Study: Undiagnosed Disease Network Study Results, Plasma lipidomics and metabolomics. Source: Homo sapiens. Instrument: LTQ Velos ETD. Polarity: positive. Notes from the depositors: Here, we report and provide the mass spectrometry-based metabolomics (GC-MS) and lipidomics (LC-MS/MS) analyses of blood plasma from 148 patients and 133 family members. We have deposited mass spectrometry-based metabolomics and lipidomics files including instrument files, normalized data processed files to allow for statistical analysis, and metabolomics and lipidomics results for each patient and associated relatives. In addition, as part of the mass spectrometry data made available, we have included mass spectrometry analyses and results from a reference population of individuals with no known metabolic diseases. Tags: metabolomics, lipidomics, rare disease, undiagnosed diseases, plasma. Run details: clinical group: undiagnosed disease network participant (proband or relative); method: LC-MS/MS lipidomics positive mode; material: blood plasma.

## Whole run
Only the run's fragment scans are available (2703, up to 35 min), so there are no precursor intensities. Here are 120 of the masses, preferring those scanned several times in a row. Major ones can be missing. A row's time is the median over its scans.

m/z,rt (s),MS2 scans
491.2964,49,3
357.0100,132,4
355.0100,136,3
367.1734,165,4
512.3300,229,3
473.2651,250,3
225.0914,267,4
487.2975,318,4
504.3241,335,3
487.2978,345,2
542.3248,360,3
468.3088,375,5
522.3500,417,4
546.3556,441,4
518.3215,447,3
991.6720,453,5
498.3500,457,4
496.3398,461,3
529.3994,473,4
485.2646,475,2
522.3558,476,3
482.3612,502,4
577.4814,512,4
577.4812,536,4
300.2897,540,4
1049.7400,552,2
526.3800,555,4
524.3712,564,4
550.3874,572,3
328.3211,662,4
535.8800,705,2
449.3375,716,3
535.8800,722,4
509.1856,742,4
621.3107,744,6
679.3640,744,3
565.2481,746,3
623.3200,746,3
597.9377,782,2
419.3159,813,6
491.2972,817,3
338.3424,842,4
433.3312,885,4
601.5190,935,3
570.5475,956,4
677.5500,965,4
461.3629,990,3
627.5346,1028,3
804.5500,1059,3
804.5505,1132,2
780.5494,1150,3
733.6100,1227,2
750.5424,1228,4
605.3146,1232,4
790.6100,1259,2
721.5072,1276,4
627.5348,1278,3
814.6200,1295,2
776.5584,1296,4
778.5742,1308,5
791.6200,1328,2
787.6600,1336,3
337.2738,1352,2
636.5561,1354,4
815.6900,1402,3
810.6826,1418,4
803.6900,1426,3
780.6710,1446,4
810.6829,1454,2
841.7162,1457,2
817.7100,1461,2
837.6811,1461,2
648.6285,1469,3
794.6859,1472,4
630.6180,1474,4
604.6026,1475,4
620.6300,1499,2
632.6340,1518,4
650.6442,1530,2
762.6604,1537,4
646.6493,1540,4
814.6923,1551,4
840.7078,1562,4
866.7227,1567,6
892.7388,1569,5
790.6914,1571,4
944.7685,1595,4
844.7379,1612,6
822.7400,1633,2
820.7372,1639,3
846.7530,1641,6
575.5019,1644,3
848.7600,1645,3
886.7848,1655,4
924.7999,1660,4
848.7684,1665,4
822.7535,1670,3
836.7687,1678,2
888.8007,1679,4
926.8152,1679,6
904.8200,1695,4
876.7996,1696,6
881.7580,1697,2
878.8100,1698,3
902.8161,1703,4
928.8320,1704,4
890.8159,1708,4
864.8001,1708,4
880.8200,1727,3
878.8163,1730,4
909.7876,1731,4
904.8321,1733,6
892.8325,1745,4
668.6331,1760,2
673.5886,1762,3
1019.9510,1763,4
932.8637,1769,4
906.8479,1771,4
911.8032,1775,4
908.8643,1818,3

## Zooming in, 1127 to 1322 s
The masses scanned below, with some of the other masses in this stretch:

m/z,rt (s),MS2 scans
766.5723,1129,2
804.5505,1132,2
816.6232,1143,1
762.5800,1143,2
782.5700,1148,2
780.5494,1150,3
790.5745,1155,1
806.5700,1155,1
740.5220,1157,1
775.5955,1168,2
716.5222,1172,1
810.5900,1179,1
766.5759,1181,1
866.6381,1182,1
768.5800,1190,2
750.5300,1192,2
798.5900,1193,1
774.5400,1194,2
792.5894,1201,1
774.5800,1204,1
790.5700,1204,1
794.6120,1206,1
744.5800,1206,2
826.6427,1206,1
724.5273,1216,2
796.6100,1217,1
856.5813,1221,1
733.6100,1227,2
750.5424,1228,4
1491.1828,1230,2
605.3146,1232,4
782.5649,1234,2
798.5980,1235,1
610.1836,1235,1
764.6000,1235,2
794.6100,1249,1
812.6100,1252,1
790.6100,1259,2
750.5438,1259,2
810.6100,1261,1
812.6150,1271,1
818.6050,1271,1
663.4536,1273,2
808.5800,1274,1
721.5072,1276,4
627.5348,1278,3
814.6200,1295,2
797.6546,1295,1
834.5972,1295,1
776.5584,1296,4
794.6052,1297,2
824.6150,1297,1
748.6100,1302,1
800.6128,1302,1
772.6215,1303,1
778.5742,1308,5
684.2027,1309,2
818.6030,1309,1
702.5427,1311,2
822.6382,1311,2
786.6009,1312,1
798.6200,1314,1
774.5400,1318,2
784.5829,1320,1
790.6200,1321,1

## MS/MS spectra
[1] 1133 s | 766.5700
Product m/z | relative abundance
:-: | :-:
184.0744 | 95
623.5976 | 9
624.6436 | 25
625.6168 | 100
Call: Lipid: PC O-36:5 (C44H80NO7P, [M+H]+). Sum composition; the individual chains are not resolved.
Peak assignments: 623.5976 C40H79O4+; 625.6168 C43H79NO+•

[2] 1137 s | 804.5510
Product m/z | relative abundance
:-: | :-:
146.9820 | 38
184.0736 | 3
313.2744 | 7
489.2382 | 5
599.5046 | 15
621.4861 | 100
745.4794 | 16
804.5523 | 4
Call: C44H80NNaO8P+; most likely C44H80NO8P as [M+Na]+. No structure assigned. Estimated probability 0.95.
Peak assignments: 146.9820 C2H5NaO4P+; 313.2744 C19H37O3+; 489.2382 C25H39NaO6P+; 599.5046 C39H67O4+; 745.4794 C41H71NaO8P+ (loss of C3H9N); 804.5523 C44H80NNaO8P+ precursor

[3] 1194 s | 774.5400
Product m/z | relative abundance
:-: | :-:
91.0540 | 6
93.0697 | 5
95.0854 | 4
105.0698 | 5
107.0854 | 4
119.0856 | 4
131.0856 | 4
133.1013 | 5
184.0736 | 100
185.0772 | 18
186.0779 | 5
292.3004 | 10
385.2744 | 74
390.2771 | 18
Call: Ion formula C45H77NO7P+; adduct and structure open. Estimated probability 0.99.
Peak assignments: 91.0540 C7H7+; 93.0697 C7H9+; 95.0854 C7H11+; 105.0698 C8H9+; 119.0856 C9H11+; 131.0856 C10H11+; 133.1013 C10H13+; 184.0736 C5H15NO4P+; 292.3004 C20H38N+; 385.2744 C25H37O3+; 390.2771 C20H41NO4P+

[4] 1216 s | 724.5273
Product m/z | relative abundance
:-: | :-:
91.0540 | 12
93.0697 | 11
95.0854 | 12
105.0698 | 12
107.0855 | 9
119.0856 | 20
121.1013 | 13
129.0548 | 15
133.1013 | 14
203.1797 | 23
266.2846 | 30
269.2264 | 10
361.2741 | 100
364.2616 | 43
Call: Ion formula C41H75NO7P+; adduct and structure open. Estimated probability 1.00. Likely class: Glycerophospholipids.
Peak assignments: 91.0540 C7H7+; 93.0697 C7H9+; 95.0854 C7H11+; 105.0698 C8H9+; 107.0855 C8H11+; 119.0856 C9H11+; 121.1013 C9H13+; 129.0548 C6H9O3+; 133.1013 C10H13+; 203.1797 C15H23+; 266.2846 C18H36N+; 269.2264 C20H29+; 361.2741 C23H37O3+; 364.2616 C18H39NO4P+

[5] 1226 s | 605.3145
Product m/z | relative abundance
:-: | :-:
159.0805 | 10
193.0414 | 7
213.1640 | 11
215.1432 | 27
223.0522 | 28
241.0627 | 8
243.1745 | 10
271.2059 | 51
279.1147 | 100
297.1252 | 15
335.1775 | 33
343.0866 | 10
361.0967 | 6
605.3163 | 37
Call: Bis (2,4-di-tert-butylphenyl) pentaerythritol diphosphite, C33H50O6P2, [M+H]+, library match (level 2). SMILES CC(C)(C)c1ccc(OP2OCC3(CO2)COP(Oc2ccc(C(C)(C)C)cc2C(C)(C)C)OC3)c(C(C)(C)C)c1.
Peak assignments: 159.0805 C11H11O+; 213.1640 C16H21+; 215.1432 C15H19O+; 223.0522 C11H12O3P+; 243.1745 C17H23O+; 271.2059 C19H27O+; 279.1147 C15H20O3P+; 335.1775 C19H28O3P+; 605.3163 C33H51O6P2+ precursor

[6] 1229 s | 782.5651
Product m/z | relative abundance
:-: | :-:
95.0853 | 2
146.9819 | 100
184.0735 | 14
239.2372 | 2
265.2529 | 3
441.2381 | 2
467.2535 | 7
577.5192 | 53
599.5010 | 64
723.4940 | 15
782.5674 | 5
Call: [M+Na]+ of PC 34:1, C42H82NO8P. Estimated probability 0.97.
Peak assignments: 146.9819 C2H5NaO4P+; 467.2535 C23H41NaO6P+; 723.4940 C39H73NaO8P+ (loss of C3H9N); 782.5674 C42H82NNaO8P+ precursor

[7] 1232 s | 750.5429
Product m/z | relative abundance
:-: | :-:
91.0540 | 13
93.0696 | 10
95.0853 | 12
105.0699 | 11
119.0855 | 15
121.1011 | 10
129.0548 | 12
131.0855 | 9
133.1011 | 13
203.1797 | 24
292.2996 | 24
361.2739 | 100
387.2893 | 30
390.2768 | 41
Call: Ion formula C43H77NO7P+; adduct and structure open. Estimated probability 1.00. Likely class: Glycerophospholipids.
Peak assignments: 91.0540 C7H7+; 93.0696 C7H9+; 95.0853 C7H11+; 105.0699 C8H9+; 119.0855 C9H11+; 121.1011 C9H13+; 129.0548 C6H9O3+; 131.0855 C10H11+; 133.1011 C10H13+; 203.1797 C15H23+; 292.2996 C20H38N+; 361.2739 C23H37O3+; 387.2893 C25H39O3+; 390.2768 C20H41NO4P+

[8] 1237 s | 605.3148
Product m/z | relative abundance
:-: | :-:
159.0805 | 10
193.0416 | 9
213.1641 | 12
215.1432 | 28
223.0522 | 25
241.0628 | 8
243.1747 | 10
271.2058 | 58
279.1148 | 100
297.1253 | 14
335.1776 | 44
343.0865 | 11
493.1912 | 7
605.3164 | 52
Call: Neutral formula C33H50O6P2 ([M+H]+); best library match Bis (2,4-di-tert-butylphenyl) pentaerythritol diphosphite, SMILES CC(C)(C)c1ccc(OP2OCC3(CO2)COP(Oc2ccc(C(C)(C)C)cc2C(C)(C)C)OC3)c(C(C)(C)C)c1.
Peak assignments: 159.0805 C11H11O+; 213.1641 C16H21+; 215.1432 C15H19O+; 223.0522 C11H12O3P+; 243.1747 C17H23O+; 271.2058 C19H27O+; 279.1148 C15H20O3P+; 335.1776 C19H28O3P+; 605.3164 C33H51O6P2+ precursor

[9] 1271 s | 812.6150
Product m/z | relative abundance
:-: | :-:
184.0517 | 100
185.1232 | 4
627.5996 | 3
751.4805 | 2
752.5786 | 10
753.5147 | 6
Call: Tentative composition C46H87NO8P+. Estimated probability 0.74.

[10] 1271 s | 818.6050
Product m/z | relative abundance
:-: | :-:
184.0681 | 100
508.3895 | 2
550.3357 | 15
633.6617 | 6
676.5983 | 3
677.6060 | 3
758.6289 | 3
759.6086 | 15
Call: Tentative composition C48H85NO7P+. This scan alone may not settle the call. Much of the strong signal is not assigned to this ion.

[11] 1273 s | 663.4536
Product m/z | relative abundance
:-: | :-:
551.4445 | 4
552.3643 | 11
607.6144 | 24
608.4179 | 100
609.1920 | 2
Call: Ion formula C42H64O4P+; adduct and structure open. This scan alone may not settle the call.

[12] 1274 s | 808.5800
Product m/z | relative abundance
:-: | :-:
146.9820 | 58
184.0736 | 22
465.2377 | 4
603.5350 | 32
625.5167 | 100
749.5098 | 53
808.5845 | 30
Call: Tentative composition C44H84NNaO8P+. Estimated probability 0.64.
Peak assignments: 146.9820 C2H5NaO4P+; 749.5098 C41H75NaO8P+ (loss of C3H9N); 808.5845 C44H84NNaO8P+ precursor

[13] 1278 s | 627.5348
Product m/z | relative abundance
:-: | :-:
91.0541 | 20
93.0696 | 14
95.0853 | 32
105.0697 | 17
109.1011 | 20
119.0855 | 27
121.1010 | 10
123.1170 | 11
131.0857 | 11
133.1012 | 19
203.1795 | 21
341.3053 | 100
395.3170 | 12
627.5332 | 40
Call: C41H71O4+; most likely C41H72O5 as [M+H-H2O]+. No structure assigned. Estimated probability 0.95.
Peak assignments: 91.0541 C7H7+; 93.0696 C7H9+; 95.0853 C7H11+; 105.0697 C8H9+; 109.1011 C8H13+; 119.0855 C9H11+; 121.1010 C9H13+; 123.1170 C9H15+; 131.0857 C10H11+; 133.1012 C10H13+; 203.1795 C15H23+; 341.3053 C21H41O3+; 395.3170 C24H43O4+; 627.5332 C41H71O4+ precursor

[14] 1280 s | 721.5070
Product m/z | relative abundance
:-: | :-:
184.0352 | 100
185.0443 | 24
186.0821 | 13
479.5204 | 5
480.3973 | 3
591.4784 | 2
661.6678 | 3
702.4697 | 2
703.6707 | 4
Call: Tentative composition C38H73O12+. This scan alone may not settle the call.

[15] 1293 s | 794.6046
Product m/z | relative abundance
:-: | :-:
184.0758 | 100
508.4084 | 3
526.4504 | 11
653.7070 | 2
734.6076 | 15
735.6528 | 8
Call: C46H85NO7P+; most likely C46H84NO7P as [M+H]+. No structure assigned. Estimated probability 0.83.
Peak assignments: 184.0758 C12H10NO+

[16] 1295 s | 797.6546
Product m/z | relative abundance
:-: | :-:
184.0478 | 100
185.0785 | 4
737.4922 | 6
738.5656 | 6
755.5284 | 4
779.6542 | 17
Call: Tentative composition C46H90N2O6P+. This scan alone may not settle the call.

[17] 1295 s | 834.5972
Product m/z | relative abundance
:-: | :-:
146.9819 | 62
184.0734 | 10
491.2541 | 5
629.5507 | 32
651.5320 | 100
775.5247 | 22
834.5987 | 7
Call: Tentative composition C46H86NNaO8P+. Estimated probability 0.59. Likely class: Glycerophospholipids.
Peak assignments: 146.9819 C2H5NaO4P+; 491.2541 C25H41NaO6P+; 775.5247 C43H77NaO8P+ (loss of C3H9N); 834.5987 C46H86NNaO8P+ precursor

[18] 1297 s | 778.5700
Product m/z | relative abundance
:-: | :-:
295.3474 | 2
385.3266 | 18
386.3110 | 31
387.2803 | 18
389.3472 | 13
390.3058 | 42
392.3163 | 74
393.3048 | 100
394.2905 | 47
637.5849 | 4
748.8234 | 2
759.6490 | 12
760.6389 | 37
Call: Tentative composition C45H81NO7P+. This scan alone may not settle the call. Estimated probability 0.75.
Peak assignments: 392.3163 C24H42NO3+; 393.3048 C27H39NO+•

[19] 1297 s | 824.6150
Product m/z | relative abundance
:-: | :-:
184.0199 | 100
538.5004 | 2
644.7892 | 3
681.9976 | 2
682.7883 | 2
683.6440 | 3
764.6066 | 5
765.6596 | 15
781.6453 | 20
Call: Ion formula C47H87NO8P+; adduct and structure open. This scan alone may not settle the call.

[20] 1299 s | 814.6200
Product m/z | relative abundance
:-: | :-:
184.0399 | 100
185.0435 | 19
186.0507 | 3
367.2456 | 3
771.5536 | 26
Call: Tentatively the lipid PC 38:3 (C46H86NO8P, [M+H]+). What was isolated is the M+2 isotope of that ion. Estimated probability 0.57.

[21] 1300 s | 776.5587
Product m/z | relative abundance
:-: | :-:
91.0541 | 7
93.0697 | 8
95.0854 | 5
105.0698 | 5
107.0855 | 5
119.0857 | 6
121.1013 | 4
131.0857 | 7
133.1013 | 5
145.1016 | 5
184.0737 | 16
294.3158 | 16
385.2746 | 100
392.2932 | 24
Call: Ion formula C45H79NO7P+; adduct and structure open. Estimated probability 1.00.
Peak assignments: 91.0541 C7H7+; 93.0697 C7H9+; 95.0854 C7H11+; 105.0698 C8H9+; 107.0855 C8H11+; 119.0857 C9H11+; 121.1013 C9H13+; 131.0857 C10H11+; 133.1013 C10H13+; 145.1016 C11H13+; 184.0737 C5H15NO4P+; 294.3158 C20H40N+; 385.2746 C25H37O3+

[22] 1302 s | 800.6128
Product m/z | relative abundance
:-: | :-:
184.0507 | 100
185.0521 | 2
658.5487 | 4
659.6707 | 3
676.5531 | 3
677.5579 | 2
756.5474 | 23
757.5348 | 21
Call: Ion formula C45H87NO8P+; adduct and structure open. This scan alone may not settle the call.

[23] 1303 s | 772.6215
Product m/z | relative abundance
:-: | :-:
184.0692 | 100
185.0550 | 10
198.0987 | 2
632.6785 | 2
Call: Ion formula C44H87NO7P+; adduct and structure open.

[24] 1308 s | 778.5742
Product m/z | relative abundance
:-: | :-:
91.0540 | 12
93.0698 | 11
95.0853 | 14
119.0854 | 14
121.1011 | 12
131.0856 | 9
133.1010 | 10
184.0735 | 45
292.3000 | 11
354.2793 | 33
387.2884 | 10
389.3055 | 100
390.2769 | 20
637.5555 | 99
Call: Ion formula C45H81NO7P+; adduct and structure open. Estimated probability 1.00. Likely class: Glycerophospholipids.
Peak assignments: 91.0540 C7H7+; 93.0698 C7H9+; 95.0853 C7H11+; 119.0854 C9H11+; 121.1011 C9H13+; 131.0856 C10H11+; 133.1010 C10H13+; 184.0735 C5H15NO4P+; 292.3000 C20H38N+; 354.2793 C24H36NO+; 387.2884 C25H39O3+; 389.3055 C25H41O3+; 390.2769 C20H41NO4P+; 637.5555 C43H73O3+

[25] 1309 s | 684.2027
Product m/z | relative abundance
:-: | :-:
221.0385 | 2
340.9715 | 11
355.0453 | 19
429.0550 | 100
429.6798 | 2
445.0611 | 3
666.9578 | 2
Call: Likely siloxane background ion. This scan alone may not settle the call. Estimated probability 0.93.

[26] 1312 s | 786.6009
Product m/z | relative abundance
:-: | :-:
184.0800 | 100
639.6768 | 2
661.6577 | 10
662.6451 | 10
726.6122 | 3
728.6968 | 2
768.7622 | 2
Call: Ion formula C44H85NO8P+; adduct and structure open. This scan alone may not settle the call.

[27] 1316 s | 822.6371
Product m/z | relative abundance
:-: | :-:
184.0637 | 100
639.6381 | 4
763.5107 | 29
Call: Tentative composition C48H89NO7P+. This scan alone may not settle the call.

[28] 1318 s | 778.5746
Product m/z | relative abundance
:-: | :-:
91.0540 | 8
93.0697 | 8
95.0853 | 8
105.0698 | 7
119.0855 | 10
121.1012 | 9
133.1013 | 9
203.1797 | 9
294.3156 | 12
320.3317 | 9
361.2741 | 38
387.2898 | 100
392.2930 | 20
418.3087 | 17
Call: Ion formula C45H81NO7P+; adduct and structure open. Estimated probability 1.00.
Peak assignments: 91.0540 C7H7+; 93.0697 C7H9+; 95.0853 C7H11+; 105.0698 C8H9+; 119.0855 C9H11+; 121.1012 C9H13+; 133.1013 C10H13+; 203.1797 C15H23+; 294.3156 C20H40N+; 320.3317 C22H42N+; 361.2741 C23H37O3+; 387.2898 C25H39O3+

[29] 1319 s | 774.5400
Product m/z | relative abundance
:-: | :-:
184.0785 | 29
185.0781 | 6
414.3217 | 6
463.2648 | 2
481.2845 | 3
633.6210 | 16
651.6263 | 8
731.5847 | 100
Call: Tentative composition C43H78NNaO7P+. This scan alone may not settle the call. Much of the strong signal is not assigned to this ion.

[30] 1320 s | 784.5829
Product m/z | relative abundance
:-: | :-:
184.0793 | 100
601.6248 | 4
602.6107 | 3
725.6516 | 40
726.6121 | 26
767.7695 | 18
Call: Tentative composition C44H83NO8P+. Much of the strong signal is not assigned to this ion.

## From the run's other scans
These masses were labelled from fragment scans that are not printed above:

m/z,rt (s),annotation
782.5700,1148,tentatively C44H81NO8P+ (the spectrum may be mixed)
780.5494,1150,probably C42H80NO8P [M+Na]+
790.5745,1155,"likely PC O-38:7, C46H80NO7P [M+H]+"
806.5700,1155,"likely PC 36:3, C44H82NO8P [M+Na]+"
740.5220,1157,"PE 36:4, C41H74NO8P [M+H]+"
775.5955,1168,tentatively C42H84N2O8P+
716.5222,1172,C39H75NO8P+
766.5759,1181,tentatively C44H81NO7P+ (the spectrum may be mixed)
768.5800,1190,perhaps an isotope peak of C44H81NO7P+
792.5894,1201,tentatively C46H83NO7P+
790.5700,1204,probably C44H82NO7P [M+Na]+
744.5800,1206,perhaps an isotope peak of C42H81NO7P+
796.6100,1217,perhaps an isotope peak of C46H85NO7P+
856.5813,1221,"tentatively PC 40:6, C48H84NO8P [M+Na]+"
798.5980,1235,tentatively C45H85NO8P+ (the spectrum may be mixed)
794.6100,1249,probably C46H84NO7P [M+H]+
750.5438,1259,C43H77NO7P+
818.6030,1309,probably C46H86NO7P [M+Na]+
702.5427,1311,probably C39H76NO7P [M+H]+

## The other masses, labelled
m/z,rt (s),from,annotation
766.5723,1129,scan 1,"PC O-36:5, C44H80NO7P [M+H]+"
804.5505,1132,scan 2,probably C44H80NO8P [M+Na]+
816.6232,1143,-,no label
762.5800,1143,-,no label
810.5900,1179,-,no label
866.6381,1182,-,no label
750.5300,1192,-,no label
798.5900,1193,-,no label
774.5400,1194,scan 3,C45H77NO7P+
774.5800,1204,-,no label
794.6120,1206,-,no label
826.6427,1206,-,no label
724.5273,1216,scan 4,C41H75NO7P+
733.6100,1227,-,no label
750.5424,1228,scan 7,C43H77NO7P+
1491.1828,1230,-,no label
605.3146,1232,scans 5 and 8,"putatively Bis (2,4-di-tert-butylphenyl) pentaerythritol diphosphite, C33H50O6P2 [M+H]+, usually a lab contaminant"
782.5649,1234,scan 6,"PC 34:1, C42H82NO8P [M+Na]+"
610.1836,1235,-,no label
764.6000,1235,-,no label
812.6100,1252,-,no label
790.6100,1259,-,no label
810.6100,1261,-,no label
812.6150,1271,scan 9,tentatively C46H87NO8P+
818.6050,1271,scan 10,tentatively C48H85NO7P+ (the spectrum may be mixed)
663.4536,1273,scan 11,probably C42H64O4P+
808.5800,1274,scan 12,tentatively C44H84NNaO8P+
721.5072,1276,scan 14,tentatively C38H73O12+
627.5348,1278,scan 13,probably C41H72O5 [M+H-H2O]+
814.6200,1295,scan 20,perhaps an isotope peak of C46H87NO8P+
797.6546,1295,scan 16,tentatively C46H90N2O6P+
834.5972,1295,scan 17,tentatively C46H86NNaO8P+
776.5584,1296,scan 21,C45H79NO7P+
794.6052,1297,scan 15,probably C46H84NO7P [M+H]+
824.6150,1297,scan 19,probably C47H87NO8P+
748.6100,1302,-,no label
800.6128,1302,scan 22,probably C45H87NO8P+
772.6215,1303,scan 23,probably C44H87NO7P+
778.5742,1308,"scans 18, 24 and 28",tentatively C45H81NO7P+
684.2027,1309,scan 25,probably a siloxane background ion
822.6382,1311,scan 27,tentatively C48H89NO7P+
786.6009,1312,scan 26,probably C44H85NO8P+
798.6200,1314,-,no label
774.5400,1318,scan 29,tentatively C43H78NNaO7P+ (the spectrum may be mixed)
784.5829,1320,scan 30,tentatively C44H83NO8P+ (the spectrum may be mixed)
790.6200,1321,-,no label